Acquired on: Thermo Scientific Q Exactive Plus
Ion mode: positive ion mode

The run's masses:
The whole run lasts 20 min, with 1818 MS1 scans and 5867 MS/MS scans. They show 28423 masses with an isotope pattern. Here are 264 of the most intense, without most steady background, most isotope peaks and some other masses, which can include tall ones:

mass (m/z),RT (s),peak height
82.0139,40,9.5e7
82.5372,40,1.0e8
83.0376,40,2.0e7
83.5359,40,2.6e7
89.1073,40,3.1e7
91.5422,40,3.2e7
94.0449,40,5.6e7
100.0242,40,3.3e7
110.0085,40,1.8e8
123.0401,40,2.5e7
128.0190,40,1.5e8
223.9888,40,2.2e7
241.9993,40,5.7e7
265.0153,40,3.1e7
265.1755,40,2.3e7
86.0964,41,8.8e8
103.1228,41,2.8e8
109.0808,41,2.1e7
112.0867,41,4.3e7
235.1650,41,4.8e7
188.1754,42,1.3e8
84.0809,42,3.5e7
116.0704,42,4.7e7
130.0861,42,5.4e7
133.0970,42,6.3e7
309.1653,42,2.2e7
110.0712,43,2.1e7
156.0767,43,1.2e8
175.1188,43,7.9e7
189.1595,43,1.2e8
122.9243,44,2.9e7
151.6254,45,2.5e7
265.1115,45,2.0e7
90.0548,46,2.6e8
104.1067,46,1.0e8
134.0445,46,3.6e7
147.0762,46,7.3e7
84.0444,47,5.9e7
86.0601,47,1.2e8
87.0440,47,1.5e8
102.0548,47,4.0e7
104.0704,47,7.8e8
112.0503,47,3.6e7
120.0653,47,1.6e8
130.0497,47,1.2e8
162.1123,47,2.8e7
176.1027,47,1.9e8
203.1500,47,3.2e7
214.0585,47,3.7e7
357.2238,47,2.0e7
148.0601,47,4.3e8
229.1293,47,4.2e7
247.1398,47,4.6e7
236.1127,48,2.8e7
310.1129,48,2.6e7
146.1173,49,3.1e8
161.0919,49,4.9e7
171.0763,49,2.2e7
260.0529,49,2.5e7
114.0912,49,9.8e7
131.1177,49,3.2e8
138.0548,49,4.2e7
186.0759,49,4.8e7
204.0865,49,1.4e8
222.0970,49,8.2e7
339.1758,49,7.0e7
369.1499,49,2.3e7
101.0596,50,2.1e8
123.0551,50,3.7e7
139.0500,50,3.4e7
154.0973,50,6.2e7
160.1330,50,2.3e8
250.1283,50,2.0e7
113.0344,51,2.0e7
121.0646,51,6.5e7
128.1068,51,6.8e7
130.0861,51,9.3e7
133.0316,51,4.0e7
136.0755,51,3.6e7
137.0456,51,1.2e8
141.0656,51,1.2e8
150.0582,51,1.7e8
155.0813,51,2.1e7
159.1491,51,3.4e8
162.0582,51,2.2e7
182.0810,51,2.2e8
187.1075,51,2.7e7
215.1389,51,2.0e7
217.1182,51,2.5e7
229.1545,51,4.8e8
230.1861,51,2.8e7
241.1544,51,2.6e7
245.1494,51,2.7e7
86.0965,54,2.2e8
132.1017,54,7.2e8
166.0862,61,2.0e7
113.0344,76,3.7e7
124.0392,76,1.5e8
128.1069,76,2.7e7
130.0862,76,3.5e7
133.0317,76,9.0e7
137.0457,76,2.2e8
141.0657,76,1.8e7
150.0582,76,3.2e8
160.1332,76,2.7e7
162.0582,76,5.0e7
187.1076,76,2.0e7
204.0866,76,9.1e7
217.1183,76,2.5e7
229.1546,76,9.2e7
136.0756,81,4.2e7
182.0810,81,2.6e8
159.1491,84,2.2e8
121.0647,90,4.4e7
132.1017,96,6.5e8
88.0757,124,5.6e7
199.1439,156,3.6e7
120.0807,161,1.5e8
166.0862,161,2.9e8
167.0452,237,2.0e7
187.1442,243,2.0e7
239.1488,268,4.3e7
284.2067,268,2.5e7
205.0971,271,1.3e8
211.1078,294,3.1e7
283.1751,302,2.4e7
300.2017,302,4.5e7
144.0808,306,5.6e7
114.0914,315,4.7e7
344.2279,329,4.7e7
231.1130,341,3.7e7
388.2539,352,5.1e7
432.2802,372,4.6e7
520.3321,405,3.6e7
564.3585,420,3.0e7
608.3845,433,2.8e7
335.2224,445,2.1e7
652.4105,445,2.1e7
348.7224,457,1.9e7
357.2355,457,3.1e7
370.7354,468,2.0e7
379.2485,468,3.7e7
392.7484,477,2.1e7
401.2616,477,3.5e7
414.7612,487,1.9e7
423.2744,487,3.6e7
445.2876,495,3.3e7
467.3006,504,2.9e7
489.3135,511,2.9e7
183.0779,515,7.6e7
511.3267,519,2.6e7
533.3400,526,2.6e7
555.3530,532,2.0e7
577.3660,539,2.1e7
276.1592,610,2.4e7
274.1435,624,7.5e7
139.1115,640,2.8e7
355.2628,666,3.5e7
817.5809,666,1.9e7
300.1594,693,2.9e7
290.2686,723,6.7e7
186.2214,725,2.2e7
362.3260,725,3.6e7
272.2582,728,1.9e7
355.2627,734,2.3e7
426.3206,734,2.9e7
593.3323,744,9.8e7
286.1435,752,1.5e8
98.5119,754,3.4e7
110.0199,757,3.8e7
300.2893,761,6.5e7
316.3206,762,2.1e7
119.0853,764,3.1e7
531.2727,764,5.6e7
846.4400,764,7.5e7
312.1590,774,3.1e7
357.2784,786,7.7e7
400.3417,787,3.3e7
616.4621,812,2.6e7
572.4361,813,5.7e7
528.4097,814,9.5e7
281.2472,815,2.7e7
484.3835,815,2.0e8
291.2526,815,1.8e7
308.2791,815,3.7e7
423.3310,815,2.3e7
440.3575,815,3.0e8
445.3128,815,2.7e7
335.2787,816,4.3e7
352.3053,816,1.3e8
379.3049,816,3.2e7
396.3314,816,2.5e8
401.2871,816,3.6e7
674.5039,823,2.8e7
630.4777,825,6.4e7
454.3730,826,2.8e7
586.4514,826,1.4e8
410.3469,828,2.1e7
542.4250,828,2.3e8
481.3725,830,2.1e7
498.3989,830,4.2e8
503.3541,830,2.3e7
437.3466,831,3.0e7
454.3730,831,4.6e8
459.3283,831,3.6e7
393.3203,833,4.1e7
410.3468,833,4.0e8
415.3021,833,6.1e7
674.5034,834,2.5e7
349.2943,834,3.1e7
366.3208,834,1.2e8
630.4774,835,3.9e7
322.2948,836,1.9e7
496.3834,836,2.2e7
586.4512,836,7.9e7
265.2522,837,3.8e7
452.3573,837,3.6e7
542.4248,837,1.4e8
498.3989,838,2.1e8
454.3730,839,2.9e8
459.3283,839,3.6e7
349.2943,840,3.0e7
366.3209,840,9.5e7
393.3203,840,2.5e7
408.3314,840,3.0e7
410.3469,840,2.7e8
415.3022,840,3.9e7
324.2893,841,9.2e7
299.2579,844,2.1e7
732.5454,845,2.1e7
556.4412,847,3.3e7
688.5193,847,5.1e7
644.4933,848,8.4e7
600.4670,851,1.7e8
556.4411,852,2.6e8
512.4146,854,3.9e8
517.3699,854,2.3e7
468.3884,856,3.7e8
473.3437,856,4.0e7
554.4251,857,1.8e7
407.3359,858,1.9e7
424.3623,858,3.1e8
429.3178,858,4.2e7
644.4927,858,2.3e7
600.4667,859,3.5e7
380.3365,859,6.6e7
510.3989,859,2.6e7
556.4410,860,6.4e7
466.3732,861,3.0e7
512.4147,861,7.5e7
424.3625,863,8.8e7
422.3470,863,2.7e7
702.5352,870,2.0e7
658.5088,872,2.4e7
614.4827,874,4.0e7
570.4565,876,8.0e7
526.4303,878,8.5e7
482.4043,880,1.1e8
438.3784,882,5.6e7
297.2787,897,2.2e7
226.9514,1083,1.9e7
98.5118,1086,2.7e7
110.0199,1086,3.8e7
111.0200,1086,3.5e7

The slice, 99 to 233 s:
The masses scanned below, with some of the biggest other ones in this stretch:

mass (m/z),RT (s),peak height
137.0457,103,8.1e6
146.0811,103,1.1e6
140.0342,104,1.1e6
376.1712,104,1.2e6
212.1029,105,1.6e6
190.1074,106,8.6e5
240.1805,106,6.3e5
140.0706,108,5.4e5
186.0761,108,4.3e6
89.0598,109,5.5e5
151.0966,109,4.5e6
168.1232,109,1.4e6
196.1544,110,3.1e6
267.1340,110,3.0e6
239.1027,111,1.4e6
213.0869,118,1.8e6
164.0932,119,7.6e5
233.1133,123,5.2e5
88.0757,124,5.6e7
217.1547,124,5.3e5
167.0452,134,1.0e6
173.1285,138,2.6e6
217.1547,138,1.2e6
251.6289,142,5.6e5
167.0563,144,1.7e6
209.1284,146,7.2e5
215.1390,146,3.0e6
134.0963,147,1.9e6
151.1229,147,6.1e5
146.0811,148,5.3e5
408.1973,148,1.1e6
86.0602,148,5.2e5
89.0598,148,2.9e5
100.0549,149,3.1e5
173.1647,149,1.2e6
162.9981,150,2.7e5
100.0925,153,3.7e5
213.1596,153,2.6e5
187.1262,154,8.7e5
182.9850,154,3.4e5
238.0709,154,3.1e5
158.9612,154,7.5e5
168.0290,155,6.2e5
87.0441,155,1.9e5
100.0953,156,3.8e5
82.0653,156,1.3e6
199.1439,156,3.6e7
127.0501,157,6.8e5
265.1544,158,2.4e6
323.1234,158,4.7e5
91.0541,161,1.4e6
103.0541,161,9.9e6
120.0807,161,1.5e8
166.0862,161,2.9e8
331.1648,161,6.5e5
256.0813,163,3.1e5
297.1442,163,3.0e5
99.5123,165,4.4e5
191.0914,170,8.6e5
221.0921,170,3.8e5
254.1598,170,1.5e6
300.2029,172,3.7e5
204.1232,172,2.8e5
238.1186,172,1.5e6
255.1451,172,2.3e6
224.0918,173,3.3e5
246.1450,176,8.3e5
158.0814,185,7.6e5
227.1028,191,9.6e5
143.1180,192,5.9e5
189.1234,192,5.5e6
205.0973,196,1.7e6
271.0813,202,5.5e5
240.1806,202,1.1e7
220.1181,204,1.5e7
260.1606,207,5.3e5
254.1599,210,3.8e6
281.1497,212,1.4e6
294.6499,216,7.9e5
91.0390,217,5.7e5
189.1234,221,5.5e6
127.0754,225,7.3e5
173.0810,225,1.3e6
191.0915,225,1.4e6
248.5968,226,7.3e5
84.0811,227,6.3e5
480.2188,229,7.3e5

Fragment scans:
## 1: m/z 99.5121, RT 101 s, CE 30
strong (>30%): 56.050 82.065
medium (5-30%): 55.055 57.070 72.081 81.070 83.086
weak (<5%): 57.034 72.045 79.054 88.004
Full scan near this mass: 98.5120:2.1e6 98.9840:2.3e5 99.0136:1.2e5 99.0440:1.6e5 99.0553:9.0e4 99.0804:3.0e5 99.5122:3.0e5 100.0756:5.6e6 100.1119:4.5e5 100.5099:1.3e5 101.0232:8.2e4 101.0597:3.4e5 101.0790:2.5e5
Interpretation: No confident formula. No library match. The spectrum may be mixed.

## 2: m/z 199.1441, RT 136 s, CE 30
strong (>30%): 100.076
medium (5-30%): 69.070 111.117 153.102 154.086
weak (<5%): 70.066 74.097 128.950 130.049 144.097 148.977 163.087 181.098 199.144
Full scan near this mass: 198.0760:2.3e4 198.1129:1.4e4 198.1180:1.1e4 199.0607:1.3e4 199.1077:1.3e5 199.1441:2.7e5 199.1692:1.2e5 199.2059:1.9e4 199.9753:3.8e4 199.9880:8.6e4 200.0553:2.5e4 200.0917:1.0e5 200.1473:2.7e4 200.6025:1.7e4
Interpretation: Fragments: 100.076 C5H10NO+, 69.070 C5H9+. The ion is C10H19N2O2+.

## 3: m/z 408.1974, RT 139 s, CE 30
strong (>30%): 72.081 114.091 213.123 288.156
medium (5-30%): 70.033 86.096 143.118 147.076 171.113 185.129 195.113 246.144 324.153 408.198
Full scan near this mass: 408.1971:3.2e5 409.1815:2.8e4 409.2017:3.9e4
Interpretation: C16H30N3O9+; most likely C16H29N3O9 as [M+H]+. No structure assigned.

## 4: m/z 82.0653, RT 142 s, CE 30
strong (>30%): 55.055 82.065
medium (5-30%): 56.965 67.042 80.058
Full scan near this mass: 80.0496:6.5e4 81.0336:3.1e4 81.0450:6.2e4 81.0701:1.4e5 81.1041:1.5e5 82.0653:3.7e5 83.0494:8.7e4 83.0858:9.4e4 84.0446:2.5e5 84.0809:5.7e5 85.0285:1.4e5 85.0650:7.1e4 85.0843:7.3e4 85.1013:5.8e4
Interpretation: Neutral losses: HCN to 55.055. Best ion formula, uncertain: C5H8N+.

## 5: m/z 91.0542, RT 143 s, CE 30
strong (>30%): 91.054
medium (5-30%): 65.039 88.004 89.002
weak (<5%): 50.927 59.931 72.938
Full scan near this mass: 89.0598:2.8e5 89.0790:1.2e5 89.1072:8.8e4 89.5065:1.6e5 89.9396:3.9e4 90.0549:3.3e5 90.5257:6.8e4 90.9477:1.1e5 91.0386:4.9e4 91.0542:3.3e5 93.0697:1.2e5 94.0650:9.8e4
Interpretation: Best ion formula, uncertain: C7H7+.

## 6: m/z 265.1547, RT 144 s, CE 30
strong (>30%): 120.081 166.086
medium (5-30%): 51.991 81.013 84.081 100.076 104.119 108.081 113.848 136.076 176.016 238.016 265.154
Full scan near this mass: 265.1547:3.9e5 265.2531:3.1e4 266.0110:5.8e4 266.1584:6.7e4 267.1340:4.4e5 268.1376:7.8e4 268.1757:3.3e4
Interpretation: Tentatively 2-(5-aminopentanoylamino)-3-phenylpropanoic acid, NCCCCC(=O)NC(Cc1ccccc1)C(=O)O or a related isomer (C14H20N2O3, [M+H]+). Class: Carboxylic acids and derivatives.
Structure candidates for C14H20N2O3 [M+H]+, most likely first:
- 2-(5-aminopentanoylamino)-3-phenylpropanoic acid, NCCCCC(=O)NC(Cc1ccccc1)C(=O)O, p=23%
- 2-(4-aminopentanoylamino)-3-phenylpropanoic acid, CC(N)CCC(=O)NC(Cc1ccccc1)C(=O)O, p=11%
- 2-[(4-amino-2-methylbutanoyl)amino]-3-phenylpropanoic acid, CC(CCN)C(=O)NC(Cc1ccccc1)C(=O)O, p=4%
- something else, p=62%

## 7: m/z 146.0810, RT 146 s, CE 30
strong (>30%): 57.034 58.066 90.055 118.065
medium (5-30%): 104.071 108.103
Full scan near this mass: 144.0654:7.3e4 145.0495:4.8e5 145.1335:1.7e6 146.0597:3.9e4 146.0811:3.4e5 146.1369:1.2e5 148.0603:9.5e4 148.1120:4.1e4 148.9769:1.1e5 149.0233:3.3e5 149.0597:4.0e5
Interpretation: Neutral losses: C2H2O to 104.071. C6H12NO3+; most likely C6H11NO3 as [M+H]+. No structure assigned. Class: Carboxylic acids and derivatives.
Structure candidates for C6H11NO3 [M+H]+, most likely first:
- 2-acetamidobutanoic acid, CCC(NC(C)=O)C(=O)O, p=17%
- N-Propionylalanine, CCC(=O)NC(C)C(=O)O, p=13%
- methyl 2-(propanoylamino)acetate, CCC(=O)NCC(=O)OC, p=3%
- something else, p=67%

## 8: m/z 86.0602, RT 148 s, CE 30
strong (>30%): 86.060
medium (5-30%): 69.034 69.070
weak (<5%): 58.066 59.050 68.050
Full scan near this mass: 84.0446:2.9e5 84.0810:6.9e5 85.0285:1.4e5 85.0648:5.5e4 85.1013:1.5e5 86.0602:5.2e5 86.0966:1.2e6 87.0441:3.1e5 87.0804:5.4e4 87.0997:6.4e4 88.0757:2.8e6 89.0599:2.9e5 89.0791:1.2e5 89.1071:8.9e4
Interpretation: Neutral losses: NH3 to 69.034. The ion is C4H8NO+. The spectrum may be mixed.

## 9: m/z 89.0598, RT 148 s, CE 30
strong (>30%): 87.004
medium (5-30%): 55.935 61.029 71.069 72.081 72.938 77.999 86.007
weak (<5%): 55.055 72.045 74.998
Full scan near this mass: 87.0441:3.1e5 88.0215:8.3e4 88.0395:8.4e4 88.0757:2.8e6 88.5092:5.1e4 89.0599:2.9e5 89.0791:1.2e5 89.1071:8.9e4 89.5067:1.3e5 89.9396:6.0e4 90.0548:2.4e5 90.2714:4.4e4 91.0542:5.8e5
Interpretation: C4H9O2+; most likely C4H8O2 as [M+H]+. No structure assigned. Much of the strong signal is not assigned to this ion. The spectrum may be mixed.

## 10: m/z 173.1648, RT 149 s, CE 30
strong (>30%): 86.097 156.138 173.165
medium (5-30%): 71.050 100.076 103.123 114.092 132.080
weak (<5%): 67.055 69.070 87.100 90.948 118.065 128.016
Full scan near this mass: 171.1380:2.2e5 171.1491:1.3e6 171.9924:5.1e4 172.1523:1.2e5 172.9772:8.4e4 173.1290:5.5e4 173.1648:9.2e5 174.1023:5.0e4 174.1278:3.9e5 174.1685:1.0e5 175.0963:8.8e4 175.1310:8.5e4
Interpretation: C9H21N2O+; most likely C9H20N2O as [M+H]+. No structure assigned. Class: Carboximidic acids and derivatives.
Structure candidates for C9H20N2O [M+H]+, most likely first:
- N-(5-aminopentyl)butanamide, CCCC(=O)NCCCCCN (in silico), p=11%
- N-(5-aminopentyl)-2-methylpropanamide, CC(C)C(=O)NCCCCCN, p=5%
- something else, p=84%

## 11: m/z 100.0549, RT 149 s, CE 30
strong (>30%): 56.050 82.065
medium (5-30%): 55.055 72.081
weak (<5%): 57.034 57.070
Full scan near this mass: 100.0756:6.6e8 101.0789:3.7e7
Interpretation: No confident formula. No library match. The spectrum may be mixed.

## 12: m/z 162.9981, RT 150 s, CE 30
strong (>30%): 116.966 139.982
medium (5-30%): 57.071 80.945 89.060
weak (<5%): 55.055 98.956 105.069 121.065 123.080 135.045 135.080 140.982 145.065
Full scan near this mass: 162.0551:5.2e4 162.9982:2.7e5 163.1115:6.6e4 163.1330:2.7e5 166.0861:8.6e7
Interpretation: Reads as inorganic or metal-containing ion. The spectrum may be mixed.

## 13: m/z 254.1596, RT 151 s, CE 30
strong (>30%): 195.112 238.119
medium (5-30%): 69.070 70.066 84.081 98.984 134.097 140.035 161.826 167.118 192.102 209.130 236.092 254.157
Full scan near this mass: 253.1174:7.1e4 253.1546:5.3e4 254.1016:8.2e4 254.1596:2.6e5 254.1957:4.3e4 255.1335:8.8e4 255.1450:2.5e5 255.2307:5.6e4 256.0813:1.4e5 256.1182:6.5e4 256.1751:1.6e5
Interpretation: Best ion formula, uncertain: C10H24NO6+. This spectrum alone may not be enough to confirm it. Much of the strong signal is not assigned to this ion.

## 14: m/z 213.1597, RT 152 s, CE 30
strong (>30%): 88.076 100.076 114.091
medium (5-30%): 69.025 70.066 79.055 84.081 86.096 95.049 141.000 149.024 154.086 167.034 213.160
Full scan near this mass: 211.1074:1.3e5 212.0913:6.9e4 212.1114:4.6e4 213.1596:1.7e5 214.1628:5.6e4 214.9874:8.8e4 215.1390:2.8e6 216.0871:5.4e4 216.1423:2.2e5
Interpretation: Neutral losses: C3H9N to 154.086. By mass alone: 114.091 C6H12NO+, 100.076 C5H10NO+, 88.076 C4H10NO+, 84.081 C5H10N+, 70.066 C4H8N+. No confident formula. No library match.

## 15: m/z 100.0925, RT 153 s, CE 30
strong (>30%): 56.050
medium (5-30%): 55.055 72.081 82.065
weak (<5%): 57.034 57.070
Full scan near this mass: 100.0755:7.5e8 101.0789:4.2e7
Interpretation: No confident formula. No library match. The spectrum may be mixed.

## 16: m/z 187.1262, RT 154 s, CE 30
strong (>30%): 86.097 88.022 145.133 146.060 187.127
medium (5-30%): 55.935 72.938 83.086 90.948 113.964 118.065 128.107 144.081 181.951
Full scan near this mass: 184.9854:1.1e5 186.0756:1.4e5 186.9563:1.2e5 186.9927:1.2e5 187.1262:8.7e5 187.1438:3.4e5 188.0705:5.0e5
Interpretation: The ion is C9H19N2S+. This scan alone may not settle the call.

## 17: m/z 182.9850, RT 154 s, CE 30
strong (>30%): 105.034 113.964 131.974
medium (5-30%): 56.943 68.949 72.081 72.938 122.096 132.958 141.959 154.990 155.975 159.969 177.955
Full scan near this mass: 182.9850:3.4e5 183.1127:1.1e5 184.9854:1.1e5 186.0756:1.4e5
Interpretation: Reads as inorganic or metal-containing ion.

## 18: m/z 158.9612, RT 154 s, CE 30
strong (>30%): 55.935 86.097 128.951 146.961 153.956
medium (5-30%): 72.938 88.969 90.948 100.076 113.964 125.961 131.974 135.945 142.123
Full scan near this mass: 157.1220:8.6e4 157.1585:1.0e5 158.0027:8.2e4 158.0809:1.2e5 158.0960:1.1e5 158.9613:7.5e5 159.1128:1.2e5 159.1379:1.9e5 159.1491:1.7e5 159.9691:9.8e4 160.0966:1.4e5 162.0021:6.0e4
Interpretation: Reads as inorganic or metal-containing ion.

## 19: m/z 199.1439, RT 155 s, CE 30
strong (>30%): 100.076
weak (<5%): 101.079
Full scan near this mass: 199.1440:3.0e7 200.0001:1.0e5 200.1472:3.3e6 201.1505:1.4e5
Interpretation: The ion is C10H19N2O2+.

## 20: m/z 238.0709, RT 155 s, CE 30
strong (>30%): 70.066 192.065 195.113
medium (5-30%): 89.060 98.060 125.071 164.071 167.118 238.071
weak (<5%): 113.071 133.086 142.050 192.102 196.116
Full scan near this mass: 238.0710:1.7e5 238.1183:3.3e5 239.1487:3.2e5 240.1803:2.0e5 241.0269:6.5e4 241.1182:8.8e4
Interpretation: Neutral losses: CH2O2 to 192.065. The ion is C11H12NO5+. Another ion of the same compound would help confirm this. Much of the strong signal is not assigned to this ion. The spectrum may be mixed.

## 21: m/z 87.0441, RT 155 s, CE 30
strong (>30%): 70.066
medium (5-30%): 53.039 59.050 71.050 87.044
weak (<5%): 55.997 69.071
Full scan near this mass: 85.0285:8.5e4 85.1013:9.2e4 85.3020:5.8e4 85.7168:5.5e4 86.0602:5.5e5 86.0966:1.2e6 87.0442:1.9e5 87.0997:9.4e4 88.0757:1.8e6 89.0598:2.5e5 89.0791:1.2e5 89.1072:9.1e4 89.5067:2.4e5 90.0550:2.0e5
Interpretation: By mass alone: 71.050 C4H7O+, 59.050 C3H7O+, 53.039 C4H5+. No confident formula. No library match.

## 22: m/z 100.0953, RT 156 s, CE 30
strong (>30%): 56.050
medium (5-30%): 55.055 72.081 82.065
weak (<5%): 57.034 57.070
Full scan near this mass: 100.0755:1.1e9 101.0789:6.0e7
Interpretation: No confident formula. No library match. The spectrum may be mixed.

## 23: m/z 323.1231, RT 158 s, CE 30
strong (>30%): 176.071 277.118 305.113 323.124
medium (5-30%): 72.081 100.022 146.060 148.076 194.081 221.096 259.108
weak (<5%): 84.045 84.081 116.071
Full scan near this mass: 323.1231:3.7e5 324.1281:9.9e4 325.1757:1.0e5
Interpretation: Peaks explained: 305.113 C15H17N2O5+, 176.071 C10H10NO2+. The ion is C15H19N2O6+. Class: Carboxylic acids and derivatives.

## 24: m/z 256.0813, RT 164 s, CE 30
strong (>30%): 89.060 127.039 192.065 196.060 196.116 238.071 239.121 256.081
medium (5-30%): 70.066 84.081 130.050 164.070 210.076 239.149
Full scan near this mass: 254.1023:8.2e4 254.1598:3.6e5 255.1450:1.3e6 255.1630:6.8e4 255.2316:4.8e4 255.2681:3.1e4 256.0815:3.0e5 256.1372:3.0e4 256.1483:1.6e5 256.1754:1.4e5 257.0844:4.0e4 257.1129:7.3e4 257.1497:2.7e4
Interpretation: Neutral losses: H2O to 238.071, C2H4O2 to 196.060, CH2O2 + H2O to 192.065, C5H7NO3 to 127.039. Best ion formula, uncertain: C11H14NO6+. The spectrum may be mixed.

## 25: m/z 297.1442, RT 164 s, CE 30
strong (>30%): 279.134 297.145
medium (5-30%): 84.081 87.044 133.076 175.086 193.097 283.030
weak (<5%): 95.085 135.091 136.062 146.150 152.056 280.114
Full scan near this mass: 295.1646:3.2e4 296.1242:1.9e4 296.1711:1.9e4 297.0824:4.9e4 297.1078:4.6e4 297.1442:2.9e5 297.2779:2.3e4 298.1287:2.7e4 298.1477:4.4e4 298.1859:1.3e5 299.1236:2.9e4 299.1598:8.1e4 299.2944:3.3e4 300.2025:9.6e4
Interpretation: Best ion formula, uncertain: C14H21N2O5+.

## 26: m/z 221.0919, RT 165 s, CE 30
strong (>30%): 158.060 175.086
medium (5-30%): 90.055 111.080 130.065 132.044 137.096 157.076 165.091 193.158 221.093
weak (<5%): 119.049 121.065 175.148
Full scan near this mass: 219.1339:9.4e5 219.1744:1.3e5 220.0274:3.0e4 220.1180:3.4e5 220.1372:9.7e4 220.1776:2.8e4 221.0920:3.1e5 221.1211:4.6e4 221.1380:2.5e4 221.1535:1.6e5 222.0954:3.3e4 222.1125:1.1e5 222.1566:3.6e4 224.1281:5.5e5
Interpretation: Neutral losses: CH2O2 to 175.086. [M+H]+ of C11H12N2O3; best candidate, uncertain: Oxindolylalanine, NC(CC1C(=O)Nc2ccccc21)C(=O)O.
Structure candidates for C11H12N2O3 [M+H]+, most likely first:
- Oxindolylalanine, NC(CC1C(=O)Nc2ccccc21)C(=O)O, p=60%
- O=C(O)C1CC2c3ccccc3NOC2N1, p=4%
- 2-(3-amino-2-oxo-3,4-dihydro-1H-quinolin-4-yl)acetic acid, NC1C(=O)Nc2ccccc2C1CC(=O)O, p=4%
- O=C(O)C1CC2(O)c3ccccc3NC2N1, p=3%
- something else, p=29%

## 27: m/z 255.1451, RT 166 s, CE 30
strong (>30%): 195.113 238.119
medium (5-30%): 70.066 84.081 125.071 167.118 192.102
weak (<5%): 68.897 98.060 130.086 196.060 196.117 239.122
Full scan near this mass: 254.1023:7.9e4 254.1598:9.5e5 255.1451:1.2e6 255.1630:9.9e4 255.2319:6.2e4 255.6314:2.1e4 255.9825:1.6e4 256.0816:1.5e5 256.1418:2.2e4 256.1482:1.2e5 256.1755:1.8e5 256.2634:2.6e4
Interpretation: The ion is C11H19N4O3+.

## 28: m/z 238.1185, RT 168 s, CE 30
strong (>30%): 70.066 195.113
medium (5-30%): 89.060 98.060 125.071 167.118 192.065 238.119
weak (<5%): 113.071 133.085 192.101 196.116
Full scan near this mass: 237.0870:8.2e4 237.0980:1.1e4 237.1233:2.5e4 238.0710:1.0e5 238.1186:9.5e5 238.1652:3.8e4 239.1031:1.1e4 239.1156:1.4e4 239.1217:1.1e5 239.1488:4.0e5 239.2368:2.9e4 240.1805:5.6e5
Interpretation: Comes out with scan 27, whose fragments include this mass, so it may be a piece broken off in the ion source. Without that clue: Fragments: 195.113 C10H15N2O2+, 70.066 C4H8N+. The ion is C11H16N3O3+.

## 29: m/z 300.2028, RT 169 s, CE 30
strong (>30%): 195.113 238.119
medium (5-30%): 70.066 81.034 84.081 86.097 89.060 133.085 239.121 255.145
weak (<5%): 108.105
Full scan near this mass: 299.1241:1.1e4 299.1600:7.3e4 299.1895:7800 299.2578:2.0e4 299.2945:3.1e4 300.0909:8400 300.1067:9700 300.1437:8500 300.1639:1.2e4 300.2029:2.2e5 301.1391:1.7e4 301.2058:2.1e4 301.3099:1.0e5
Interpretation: Neutral losses: C2H7N to 255.145. By mass alone: 89.060 C4H9O2+, 86.097 C5H12N+, 84.081 C5H10N+, 81.034 C5H5O+, 70.066 C4H8N+. Often a marker: 70.066 (proline immonium); isomers are possible. No confident formula. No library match.

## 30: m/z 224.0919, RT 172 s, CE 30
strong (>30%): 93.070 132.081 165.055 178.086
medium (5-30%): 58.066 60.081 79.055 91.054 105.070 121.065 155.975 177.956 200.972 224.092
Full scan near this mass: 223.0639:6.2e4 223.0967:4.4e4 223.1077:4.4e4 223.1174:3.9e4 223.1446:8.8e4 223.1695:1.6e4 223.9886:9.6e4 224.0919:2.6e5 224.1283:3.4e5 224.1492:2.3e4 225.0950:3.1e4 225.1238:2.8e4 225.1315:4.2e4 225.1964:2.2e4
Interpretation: C11H14NO4+; most likely C11H13NO4 as [M+H]+. No structure assigned. Class: Carboxylic acids and derivatives.

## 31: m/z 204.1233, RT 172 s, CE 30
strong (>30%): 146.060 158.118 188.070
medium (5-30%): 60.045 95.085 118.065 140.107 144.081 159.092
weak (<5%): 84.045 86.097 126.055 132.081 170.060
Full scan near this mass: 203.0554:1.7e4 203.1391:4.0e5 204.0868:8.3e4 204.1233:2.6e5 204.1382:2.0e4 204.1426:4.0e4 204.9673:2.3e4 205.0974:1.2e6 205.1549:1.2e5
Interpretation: Neutral losses: CH2O2 to 158.118, CH2O2 + H2O to 140.107. Peaks explained: 158.118 C8H16NO2+, 140.107 C8H14NO+, 132.081 C9H10N+, 118.065 C8H8N+, 95.085 C7H11+, 60.045 C2H6NO+. Best ion formula, uncertain: C9H18NO4+. Much of the strong signal is not assigned to this ion.

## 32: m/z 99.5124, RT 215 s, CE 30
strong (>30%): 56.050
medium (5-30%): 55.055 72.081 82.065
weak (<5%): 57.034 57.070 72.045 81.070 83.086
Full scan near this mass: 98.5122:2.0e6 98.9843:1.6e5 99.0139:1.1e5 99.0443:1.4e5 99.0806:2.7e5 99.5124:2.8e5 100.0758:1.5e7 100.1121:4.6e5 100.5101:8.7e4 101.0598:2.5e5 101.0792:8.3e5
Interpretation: No confident formula. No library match. The spectrum may be mixed.

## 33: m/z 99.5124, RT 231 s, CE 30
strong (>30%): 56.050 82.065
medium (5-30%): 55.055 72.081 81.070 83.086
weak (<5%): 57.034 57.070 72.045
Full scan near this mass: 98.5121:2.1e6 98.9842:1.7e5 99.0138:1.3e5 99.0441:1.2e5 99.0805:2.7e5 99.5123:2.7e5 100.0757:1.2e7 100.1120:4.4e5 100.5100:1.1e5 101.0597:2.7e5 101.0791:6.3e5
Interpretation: No confident formula. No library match. The spectrum may be mixed.

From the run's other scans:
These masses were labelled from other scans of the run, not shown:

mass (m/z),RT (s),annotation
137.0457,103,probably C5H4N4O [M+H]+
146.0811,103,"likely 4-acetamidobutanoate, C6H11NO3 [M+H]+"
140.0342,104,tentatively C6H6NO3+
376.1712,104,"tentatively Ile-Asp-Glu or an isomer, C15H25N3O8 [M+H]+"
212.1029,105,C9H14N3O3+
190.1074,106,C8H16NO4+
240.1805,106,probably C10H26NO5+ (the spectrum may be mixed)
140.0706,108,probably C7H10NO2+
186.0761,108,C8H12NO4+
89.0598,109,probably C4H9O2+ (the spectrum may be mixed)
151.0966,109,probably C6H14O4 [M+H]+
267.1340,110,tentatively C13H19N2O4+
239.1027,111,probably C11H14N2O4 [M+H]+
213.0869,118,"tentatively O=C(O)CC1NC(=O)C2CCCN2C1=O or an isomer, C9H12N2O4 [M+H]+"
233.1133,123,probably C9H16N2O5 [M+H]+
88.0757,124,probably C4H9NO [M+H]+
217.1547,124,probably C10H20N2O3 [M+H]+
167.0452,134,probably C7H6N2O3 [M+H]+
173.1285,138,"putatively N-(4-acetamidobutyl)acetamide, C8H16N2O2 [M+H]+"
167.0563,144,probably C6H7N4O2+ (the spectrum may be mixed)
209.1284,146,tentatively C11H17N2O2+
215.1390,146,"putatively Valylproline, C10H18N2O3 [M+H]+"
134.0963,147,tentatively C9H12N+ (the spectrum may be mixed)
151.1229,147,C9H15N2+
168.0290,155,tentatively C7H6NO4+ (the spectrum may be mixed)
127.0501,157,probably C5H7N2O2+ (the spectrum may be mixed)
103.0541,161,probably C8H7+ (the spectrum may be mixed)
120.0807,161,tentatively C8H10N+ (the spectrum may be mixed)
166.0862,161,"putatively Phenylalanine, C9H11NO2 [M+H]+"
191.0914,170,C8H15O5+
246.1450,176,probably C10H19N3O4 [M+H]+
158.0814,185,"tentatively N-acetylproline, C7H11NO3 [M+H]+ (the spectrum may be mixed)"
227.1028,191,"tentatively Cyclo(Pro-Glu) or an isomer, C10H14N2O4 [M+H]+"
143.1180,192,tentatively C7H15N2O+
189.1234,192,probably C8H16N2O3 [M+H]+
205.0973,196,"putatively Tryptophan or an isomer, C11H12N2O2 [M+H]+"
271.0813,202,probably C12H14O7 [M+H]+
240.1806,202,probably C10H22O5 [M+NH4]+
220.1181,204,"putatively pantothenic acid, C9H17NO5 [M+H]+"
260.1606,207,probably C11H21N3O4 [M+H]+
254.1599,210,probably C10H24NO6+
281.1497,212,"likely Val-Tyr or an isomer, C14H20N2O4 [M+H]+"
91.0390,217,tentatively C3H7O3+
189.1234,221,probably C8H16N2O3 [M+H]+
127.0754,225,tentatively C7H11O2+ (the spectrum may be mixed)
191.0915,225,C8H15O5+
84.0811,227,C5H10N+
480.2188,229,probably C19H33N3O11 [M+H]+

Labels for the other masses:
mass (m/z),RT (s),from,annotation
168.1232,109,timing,probably [M+NH4]+ of the molecule that gives 151.0966 (C6H14O4)
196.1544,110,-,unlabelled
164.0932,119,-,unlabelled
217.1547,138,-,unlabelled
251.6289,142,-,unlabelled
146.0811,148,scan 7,probably C6H11NO3 [M+H]+
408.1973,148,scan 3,probably C16H29N3O9 [M+H]+
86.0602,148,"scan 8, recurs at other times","probably C4H8NO+ (the spectrum may be mixed) (perhaps background, or a peak's tail)"
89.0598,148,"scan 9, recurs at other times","probably C4H8O2 [M+H]+ (the spectrum may be mixed) (perhaps background, or a peak's tail)"
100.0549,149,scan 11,unlabelled
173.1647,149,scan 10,probably C9H20N2O [M+H]+
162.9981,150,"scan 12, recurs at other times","probably an inorganic or metal-containing ion (perhaps background, or a peak's tail)"
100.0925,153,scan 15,unlabelled
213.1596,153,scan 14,unlabelled
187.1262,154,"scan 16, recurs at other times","probably C9H19N2S+ (perhaps background, or a peak's tail)"
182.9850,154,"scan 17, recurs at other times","probably an inorganic or metal-containing ion (perhaps background, or a peak's tail)"
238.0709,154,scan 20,probably C11H12NO5+ (the spectrum may be mixed)
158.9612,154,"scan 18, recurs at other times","probably an inorganic or metal-containing ion (perhaps background, or a peak's tail)"
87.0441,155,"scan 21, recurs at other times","unlabelled (perhaps background, or a peak's tail)"
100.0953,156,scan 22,unlabelled
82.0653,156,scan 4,tentatively C5H8N+
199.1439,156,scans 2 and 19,C10H19N2O2+
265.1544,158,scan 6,"tentatively 2-(5-aminopentanoylamino)-3-phenylpropanoic acid or an isomer, C14H20N2O3 [M+H]+"
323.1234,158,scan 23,C15H19N2O6+
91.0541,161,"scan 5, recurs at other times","tentatively C7H7+ (perhaps background, or a peak's tail)"
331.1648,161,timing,probably [2M+H]+ of the molecule that gives 166.0862 (putatively Phenylalanine)
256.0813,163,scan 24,tentatively C11H14NO6+ (the spectrum may be mixed)
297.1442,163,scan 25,tentatively C14H21N2O5+
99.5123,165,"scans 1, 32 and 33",unlabelled
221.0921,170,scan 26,"tentatively Oxindolylalanine, C11H12N2O3 [M+H]+"
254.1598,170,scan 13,tentatively C10H24NO6+ (the spectrum may be mixed)
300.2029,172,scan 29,unlabelled
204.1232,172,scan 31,tentatively C9H18NO4+ (the spectrum may be mixed)
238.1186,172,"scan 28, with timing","C11H16N3O3+, probably an in-source fragment of the molecule that gives 255.1451 (C11H19N4O3+)"
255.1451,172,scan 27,C11H19N4O3+
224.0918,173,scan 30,probably C11H13NO4 [M+H]+
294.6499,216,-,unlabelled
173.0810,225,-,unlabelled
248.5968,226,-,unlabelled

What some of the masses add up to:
- At 109 s, 2 masses probably come from one molecule, C6H14O4: 151.0966 [M+H]+ and 168.1232 [M+NH4]+.
- At 161 s, 2 masses probably come from one molecule, putatively Phenylalanine (C9H11NO2): 166.0862 [M+H]+ and 331.1648 [2M+H]+.